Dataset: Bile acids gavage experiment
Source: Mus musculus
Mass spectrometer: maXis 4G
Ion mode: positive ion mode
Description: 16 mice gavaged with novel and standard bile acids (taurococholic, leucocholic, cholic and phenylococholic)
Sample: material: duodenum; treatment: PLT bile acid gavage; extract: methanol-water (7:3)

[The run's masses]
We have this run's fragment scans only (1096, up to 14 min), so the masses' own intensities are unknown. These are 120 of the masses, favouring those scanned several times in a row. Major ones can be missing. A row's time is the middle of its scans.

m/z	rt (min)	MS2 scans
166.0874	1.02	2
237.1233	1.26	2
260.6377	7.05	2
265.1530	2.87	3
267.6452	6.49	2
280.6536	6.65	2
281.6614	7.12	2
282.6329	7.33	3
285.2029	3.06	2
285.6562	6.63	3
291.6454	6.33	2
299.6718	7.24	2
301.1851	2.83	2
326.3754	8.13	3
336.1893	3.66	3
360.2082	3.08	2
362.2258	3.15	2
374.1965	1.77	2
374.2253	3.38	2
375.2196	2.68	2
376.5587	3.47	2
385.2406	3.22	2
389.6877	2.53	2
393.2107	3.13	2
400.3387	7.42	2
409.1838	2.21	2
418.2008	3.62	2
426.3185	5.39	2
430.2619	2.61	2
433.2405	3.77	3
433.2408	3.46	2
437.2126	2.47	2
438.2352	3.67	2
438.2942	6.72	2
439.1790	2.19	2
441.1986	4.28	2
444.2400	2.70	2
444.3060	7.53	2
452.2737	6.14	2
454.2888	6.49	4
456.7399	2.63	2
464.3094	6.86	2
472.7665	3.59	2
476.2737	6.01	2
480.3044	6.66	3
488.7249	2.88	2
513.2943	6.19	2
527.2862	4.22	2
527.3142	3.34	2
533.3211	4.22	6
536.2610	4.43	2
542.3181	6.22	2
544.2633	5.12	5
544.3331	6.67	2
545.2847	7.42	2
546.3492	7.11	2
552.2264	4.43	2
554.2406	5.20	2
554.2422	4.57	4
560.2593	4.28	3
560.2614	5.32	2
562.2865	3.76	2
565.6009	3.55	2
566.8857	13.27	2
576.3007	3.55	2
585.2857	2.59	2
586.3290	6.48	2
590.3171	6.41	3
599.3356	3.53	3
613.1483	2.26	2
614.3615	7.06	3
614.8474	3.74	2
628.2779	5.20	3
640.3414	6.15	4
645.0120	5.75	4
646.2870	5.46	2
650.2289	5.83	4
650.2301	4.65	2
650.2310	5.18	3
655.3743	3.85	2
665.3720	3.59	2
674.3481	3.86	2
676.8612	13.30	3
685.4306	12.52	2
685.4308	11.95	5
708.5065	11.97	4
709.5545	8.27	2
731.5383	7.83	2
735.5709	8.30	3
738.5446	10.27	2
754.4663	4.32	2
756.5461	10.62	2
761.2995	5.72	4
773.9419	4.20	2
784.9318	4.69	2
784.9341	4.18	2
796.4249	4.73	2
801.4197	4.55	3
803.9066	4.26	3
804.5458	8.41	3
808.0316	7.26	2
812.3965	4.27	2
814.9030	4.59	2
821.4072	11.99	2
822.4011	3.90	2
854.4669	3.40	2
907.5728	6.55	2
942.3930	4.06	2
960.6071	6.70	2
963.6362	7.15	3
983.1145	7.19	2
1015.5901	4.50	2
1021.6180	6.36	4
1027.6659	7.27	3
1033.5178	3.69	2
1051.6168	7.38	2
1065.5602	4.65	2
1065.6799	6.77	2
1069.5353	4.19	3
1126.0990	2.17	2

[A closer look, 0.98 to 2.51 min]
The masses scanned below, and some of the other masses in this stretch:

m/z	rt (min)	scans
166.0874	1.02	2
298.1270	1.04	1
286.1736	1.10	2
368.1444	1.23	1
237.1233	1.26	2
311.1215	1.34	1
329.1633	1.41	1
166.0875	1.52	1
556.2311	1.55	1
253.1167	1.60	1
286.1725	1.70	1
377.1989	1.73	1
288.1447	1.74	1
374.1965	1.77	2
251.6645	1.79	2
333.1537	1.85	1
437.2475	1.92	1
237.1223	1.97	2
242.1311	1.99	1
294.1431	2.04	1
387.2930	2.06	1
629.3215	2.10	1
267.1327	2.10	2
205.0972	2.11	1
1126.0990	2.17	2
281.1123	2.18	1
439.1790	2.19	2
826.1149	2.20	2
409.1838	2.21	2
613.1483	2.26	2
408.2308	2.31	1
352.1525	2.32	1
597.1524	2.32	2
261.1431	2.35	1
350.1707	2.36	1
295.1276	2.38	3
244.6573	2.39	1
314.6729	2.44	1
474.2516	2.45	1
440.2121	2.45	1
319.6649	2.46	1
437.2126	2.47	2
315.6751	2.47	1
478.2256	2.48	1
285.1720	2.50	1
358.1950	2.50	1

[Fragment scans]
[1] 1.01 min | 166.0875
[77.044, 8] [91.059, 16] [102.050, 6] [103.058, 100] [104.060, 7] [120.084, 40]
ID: Tentative composition C9H12NO2+. Much of the strong signal is not assigned to this ion.

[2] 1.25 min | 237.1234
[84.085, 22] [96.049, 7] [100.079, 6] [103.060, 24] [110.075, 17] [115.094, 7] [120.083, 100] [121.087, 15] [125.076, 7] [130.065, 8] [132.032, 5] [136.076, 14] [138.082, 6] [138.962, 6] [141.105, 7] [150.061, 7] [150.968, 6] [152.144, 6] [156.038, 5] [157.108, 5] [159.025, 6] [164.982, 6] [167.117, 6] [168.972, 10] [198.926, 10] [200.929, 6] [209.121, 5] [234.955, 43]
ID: Tentative composition C12H17N2O3+. A better scan would help confirm this. Much of the strong signal is not assigned to this ion.

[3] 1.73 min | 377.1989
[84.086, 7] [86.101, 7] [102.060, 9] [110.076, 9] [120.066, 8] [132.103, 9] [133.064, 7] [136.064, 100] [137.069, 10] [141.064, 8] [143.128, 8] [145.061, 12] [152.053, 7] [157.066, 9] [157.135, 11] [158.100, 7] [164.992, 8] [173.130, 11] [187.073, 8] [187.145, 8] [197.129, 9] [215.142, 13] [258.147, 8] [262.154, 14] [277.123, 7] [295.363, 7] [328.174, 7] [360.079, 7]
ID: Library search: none. No confident formula. Small ions: 157.135 C8H17N2O+, 143.128 C6H15N4+, 132.103 C6H14NO2+, 120.066 C4H10NO3+.

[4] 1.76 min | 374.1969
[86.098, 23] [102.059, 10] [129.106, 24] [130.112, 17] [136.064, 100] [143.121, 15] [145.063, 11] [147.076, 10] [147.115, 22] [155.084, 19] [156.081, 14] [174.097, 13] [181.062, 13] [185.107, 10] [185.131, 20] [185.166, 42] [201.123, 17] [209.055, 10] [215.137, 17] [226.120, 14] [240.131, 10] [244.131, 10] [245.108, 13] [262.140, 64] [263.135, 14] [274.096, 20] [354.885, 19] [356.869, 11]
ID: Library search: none. No confident formula. Small ions: 156.081 C11H10N+, 147.076 C5H11N2O3+, 86.098 C5H12N+.

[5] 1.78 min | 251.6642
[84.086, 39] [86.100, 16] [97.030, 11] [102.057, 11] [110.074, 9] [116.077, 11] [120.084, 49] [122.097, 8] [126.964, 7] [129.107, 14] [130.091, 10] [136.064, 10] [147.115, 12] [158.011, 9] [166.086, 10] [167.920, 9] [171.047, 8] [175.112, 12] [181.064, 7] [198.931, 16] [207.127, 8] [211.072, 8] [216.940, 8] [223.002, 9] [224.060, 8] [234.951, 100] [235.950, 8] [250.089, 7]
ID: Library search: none. No confident formula.

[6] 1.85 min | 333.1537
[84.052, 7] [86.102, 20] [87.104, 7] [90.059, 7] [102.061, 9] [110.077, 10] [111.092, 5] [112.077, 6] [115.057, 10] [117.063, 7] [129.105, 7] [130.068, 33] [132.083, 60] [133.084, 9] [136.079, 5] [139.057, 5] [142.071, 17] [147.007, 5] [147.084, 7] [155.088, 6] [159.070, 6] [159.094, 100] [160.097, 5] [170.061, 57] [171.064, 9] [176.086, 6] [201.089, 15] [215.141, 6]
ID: Tentative composition C16H21N4O4+. This spectrum alone may not be enough to confirm it. Much of the strong signal is not assigned to this ion.

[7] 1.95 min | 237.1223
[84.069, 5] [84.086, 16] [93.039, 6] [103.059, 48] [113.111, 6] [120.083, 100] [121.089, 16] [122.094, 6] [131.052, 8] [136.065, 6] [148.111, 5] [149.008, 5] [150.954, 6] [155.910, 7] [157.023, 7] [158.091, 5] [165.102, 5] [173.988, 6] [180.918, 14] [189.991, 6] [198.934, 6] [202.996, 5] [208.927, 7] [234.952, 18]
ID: Likely formula C12H16N2O3 ([M+H]+, ion C12H17N2O3+). Much of the strong signal is not assigned to this ion.

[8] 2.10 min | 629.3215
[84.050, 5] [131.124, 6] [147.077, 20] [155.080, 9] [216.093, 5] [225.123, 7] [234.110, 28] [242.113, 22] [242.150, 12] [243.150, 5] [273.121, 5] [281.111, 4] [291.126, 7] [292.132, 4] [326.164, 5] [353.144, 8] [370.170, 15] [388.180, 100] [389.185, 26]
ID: Likely formula C26H44N8O10 ([M+H]+, ion C26H45N8O10+).
Fragment ions: m/z 147.077 C5H11N2O3+; m/z 242.113 C10H16N3O4+; m/z 242.150 C11H20N3O3+; m/z 243.150 C15H19N2O+; m/z 388.180 C10H26N7O9+

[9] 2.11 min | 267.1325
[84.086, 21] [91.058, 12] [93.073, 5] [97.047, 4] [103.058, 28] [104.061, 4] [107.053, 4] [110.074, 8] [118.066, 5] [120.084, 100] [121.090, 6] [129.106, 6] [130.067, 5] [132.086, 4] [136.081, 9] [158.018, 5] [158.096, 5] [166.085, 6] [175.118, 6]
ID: Tentative composition C13H19N2O4+. Much of the strong signal is not assigned to this ion.

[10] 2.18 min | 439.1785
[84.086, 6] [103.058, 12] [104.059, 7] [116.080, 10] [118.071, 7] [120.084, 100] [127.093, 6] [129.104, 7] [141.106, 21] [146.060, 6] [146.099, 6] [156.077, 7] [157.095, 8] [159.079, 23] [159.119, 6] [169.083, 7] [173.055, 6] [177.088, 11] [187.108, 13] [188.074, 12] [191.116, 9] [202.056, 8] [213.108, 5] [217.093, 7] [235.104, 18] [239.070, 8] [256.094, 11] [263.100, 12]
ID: Tentative composition C19H27N4O8+. Much of the strong signal is not assigned to this ion.

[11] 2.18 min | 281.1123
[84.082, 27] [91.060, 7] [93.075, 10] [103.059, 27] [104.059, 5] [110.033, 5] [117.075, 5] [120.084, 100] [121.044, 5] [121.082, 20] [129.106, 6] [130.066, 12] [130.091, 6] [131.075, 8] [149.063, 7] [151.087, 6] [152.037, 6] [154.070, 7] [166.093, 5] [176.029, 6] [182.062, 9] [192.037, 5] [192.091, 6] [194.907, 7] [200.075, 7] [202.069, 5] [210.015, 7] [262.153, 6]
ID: Tentative composition C13H17N2O5+. Much of the strong signal is not assigned to this ion.

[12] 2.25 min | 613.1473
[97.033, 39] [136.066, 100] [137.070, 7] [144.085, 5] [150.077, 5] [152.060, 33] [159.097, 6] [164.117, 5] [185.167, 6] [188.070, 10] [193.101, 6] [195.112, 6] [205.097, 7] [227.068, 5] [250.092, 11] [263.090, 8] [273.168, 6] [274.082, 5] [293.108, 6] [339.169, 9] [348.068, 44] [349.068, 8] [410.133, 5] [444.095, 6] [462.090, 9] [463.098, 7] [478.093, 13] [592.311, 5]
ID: Likely formula C20H25N10O11P ([M+H]+, ion C20H26N10O11P+). Class: Purine nucleotides.
Fragment ions: m/z 185.167 C10H21N2O+
Possible structures for C20H25N10O11P [M+H]+ (probability): 20% Nc1nc2c(ncn2C2OC(COP(=O)(O)OC3C(CO)OC(n4cnc5c(N)ncnc54)C3O)C(O)C2O)c(=O)[nH]1; 17% Nc1nc2c(ncn2C2OC(CO)C(OP(=O)(O)OCC3OC(n4cnc5c(N)ncnc54)C(O)C3O)C2O)c(=O)[nH]1; 14% Nc1nc2c(ncn2C2OC(CO)C(O)C2OP(=O)(O)OCC2OC(n3cnc4c(N)ncnc43)C(O)C2O)c(=O)[nH]1; 4% COC1OC(n2cnc3c(N)ncnc32)C(O)C1OP(=O)(O)OCC1OC(n2cnc3c(=O)[nH]c(N)nc32)C(O)C1O; 4% COC1OC(n2cnc3c(=O)[nH]c(N)nc32)C(O)C1OP(=O)(O)OCC1OC(n2cnc3c(N)ncnc32)C(O)C1O; 41% none of these

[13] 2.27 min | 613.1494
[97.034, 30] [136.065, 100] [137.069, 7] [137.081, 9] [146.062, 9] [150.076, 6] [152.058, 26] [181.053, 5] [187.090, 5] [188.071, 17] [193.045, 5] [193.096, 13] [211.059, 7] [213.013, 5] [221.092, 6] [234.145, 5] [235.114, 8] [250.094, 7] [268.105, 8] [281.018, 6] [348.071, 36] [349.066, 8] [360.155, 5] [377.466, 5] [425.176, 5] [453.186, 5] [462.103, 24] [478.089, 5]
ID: Tentative composition C20H26N10O11P+. Class: Purine nucleotides.
Fragment ions: m/z 137.081 C5H13O4+; m/z 150.076 C5H12NO4+; m/z 193.045 C5H9N2O6+; m/z 234.145 C9H20N3O4+; m/z 425.176 C17H25N6O7+
Possible structures for C20H25N10O11P [M+H]+ (probability): 23% Nc1nc2c(ncn2C2OC(COP(=O)(O)OC3C(CO)OC(n4cnc5c(N)ncnc54)C3O)C(O)C2O)c(=O)[nH]1; 11% Nc1nc2c(ncn2C2OC(CO)C(O)C2OP(=O)(O)OCC2OC(n3cnc4c(N)ncnc43)C(O)C2O)c(=O)[nH]1; 8% Nc1nc2c(ncn2C2OC(CO)C(OP(=O)(O)OCC3OC(n4cnc5c(N)ncnc54)C(O)C3O)C2O)c(=O)[nH]1; 58% none of these

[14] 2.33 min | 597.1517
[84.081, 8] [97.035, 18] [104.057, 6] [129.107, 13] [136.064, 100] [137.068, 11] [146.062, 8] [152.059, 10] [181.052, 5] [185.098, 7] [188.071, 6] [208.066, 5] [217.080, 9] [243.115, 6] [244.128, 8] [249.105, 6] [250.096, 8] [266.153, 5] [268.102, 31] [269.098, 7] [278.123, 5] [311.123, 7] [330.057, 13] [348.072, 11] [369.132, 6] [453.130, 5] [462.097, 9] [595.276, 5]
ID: Tentatively Nc1ncnc2c1ncn2C1OC(COP(=O)(O)OC2C(CO)OC(n3cnc4c(N)ncnc43)C2O)C(O)C1O or a related isomer (C20H25N10O10P, [M+H]+). Class: Purine nucleotides.
Fragment ions: m/z 84.081 C5H10N+; m/z 462.097 C17H17N7O7P+
Possible structures for C20H25N10O10P [M+H]+ (probability): 34% Nc1ncnc2c1ncn2C1OC(COP(=O)(O)OC2C(CO)OC(n3cnc4c(N)ncnc43)C2O)C(O)C1O; 12% Nc1ncnc2c1ncn2C1OC(COP(=O)(O)OCC2OC(n3cnc4c(N)ncnc43)C(O)C2O)C(O)C1O; 9% Nc1ncnc2c1ncn2C1OC(COP(=O)(O)OC2C(O)C(CO)OC2n2cnc3c(N)ncnc32)C(O)C1O; 45% none of these

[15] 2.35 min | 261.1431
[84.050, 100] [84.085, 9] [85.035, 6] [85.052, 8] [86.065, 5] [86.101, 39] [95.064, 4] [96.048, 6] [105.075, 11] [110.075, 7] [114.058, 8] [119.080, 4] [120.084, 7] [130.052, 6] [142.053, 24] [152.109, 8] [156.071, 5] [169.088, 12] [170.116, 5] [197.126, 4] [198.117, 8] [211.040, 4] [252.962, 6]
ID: Tentative composition C11H21N2O5+. Much of the strong signal is not assigned to this ion.

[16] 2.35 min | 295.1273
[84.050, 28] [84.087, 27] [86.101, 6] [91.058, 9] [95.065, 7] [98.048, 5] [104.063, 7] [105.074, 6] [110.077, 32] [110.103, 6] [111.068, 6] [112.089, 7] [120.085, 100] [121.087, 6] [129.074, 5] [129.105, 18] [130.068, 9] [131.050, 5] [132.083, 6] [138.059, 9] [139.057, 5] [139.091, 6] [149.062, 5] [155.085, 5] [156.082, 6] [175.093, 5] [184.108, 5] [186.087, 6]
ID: Tentative composition C14H19N2O5+. Much of the strong signal is not assigned to this ion.

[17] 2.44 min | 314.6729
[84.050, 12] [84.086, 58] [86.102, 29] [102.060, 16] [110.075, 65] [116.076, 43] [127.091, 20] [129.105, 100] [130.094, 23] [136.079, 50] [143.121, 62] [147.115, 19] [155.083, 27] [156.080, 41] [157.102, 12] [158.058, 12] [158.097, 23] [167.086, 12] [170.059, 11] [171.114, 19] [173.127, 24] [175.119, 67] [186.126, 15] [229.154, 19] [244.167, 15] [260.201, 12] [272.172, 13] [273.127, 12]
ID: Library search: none. No confident formula.

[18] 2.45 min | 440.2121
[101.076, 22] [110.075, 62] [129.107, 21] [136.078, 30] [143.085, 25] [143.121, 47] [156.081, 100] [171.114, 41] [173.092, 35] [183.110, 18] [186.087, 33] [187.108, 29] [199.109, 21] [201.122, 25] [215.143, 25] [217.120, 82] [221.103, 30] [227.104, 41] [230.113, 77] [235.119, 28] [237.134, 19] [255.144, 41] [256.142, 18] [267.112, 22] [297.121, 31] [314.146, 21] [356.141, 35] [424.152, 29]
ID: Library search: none. No confident formula. Precursor loses C8H13NO5 to 237.134. Small ions: 156.081 C11H10N+.

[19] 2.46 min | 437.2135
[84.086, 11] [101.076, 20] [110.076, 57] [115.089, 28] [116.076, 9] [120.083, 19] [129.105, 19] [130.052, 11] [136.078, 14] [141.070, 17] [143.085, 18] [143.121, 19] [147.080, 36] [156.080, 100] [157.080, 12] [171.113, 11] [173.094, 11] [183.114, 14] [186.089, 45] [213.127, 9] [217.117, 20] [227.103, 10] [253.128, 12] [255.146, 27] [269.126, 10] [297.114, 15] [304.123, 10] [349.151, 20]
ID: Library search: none. No confident formula. Small ions: 143.085 C11H11+, 141.070 C11H9+.

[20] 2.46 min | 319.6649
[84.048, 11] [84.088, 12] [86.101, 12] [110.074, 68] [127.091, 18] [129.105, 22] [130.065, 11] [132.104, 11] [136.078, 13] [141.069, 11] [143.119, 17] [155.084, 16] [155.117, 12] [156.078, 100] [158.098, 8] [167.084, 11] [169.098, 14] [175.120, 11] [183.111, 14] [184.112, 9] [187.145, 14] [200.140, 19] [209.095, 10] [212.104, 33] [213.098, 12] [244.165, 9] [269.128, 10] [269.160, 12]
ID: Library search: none. No confident formula.

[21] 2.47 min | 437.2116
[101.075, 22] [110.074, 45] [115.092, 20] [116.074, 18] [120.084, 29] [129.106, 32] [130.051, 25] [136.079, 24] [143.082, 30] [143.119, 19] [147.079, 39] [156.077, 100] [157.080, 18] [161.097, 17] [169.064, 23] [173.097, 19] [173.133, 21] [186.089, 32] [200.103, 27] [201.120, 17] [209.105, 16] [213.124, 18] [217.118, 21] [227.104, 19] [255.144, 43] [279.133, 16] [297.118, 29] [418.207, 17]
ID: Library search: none. No confident formula. Small ions: 173.133 C13H17+, 143.119 C7H15N2O+.

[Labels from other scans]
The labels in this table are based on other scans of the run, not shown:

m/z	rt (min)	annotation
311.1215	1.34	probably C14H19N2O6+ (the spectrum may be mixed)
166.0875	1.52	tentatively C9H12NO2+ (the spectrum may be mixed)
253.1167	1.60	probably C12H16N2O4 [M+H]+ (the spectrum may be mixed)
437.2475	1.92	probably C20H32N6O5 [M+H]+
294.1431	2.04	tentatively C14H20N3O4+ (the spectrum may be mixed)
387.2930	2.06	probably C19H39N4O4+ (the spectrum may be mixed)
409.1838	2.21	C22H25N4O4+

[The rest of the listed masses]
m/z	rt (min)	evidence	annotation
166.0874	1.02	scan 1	tentatively C9H12NO2+ (the spectrum may be mixed)
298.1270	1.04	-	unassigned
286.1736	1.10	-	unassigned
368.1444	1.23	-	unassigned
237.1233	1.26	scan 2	tentatively C12H17N2O3+ (the spectrum may be mixed)
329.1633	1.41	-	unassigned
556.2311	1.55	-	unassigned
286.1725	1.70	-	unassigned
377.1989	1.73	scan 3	unassigned
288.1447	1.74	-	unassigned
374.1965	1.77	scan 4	unassigned
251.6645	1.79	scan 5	unassigned
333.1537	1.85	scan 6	tentatively C16H21N4O4+ (the spectrum may be mixed)
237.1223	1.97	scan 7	probably C12H16N2O3 [M+H]+ (the spectrum may be mixed)
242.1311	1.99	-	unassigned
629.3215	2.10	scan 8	probably C26H44N8O10 [M+H]+
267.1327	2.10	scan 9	tentatively C13H19N2O4+ (the spectrum may be mixed)
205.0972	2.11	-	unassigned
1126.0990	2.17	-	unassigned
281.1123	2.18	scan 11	tentatively C13H17N2O5+ (the spectrum may be mixed)
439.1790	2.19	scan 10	tentatively C19H27N4O8+ (the spectrum may be mixed)
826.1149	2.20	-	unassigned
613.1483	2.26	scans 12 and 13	probably C20H25N10O11P [M+H]+
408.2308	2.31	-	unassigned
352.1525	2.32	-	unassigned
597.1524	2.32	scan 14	tentatively Nc1ncnc2c1ncn2C1OC(COP(=O)(O)OC2C(CO)OC(n3cnc4c(N)ncnc43)C2O)C(O)C1O or an isomer, C20H25N10O10P [M+H]+
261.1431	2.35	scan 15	tentatively C11H21N2O5+ (the spectrum may be mixed)
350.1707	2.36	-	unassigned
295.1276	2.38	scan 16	tentatively C14H19N2O5+ (the spectrum may be mixed)
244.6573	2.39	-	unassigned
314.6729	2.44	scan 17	unassigned
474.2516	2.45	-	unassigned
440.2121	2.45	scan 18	unassigned
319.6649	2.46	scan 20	unassigned
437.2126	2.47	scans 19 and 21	unassigned
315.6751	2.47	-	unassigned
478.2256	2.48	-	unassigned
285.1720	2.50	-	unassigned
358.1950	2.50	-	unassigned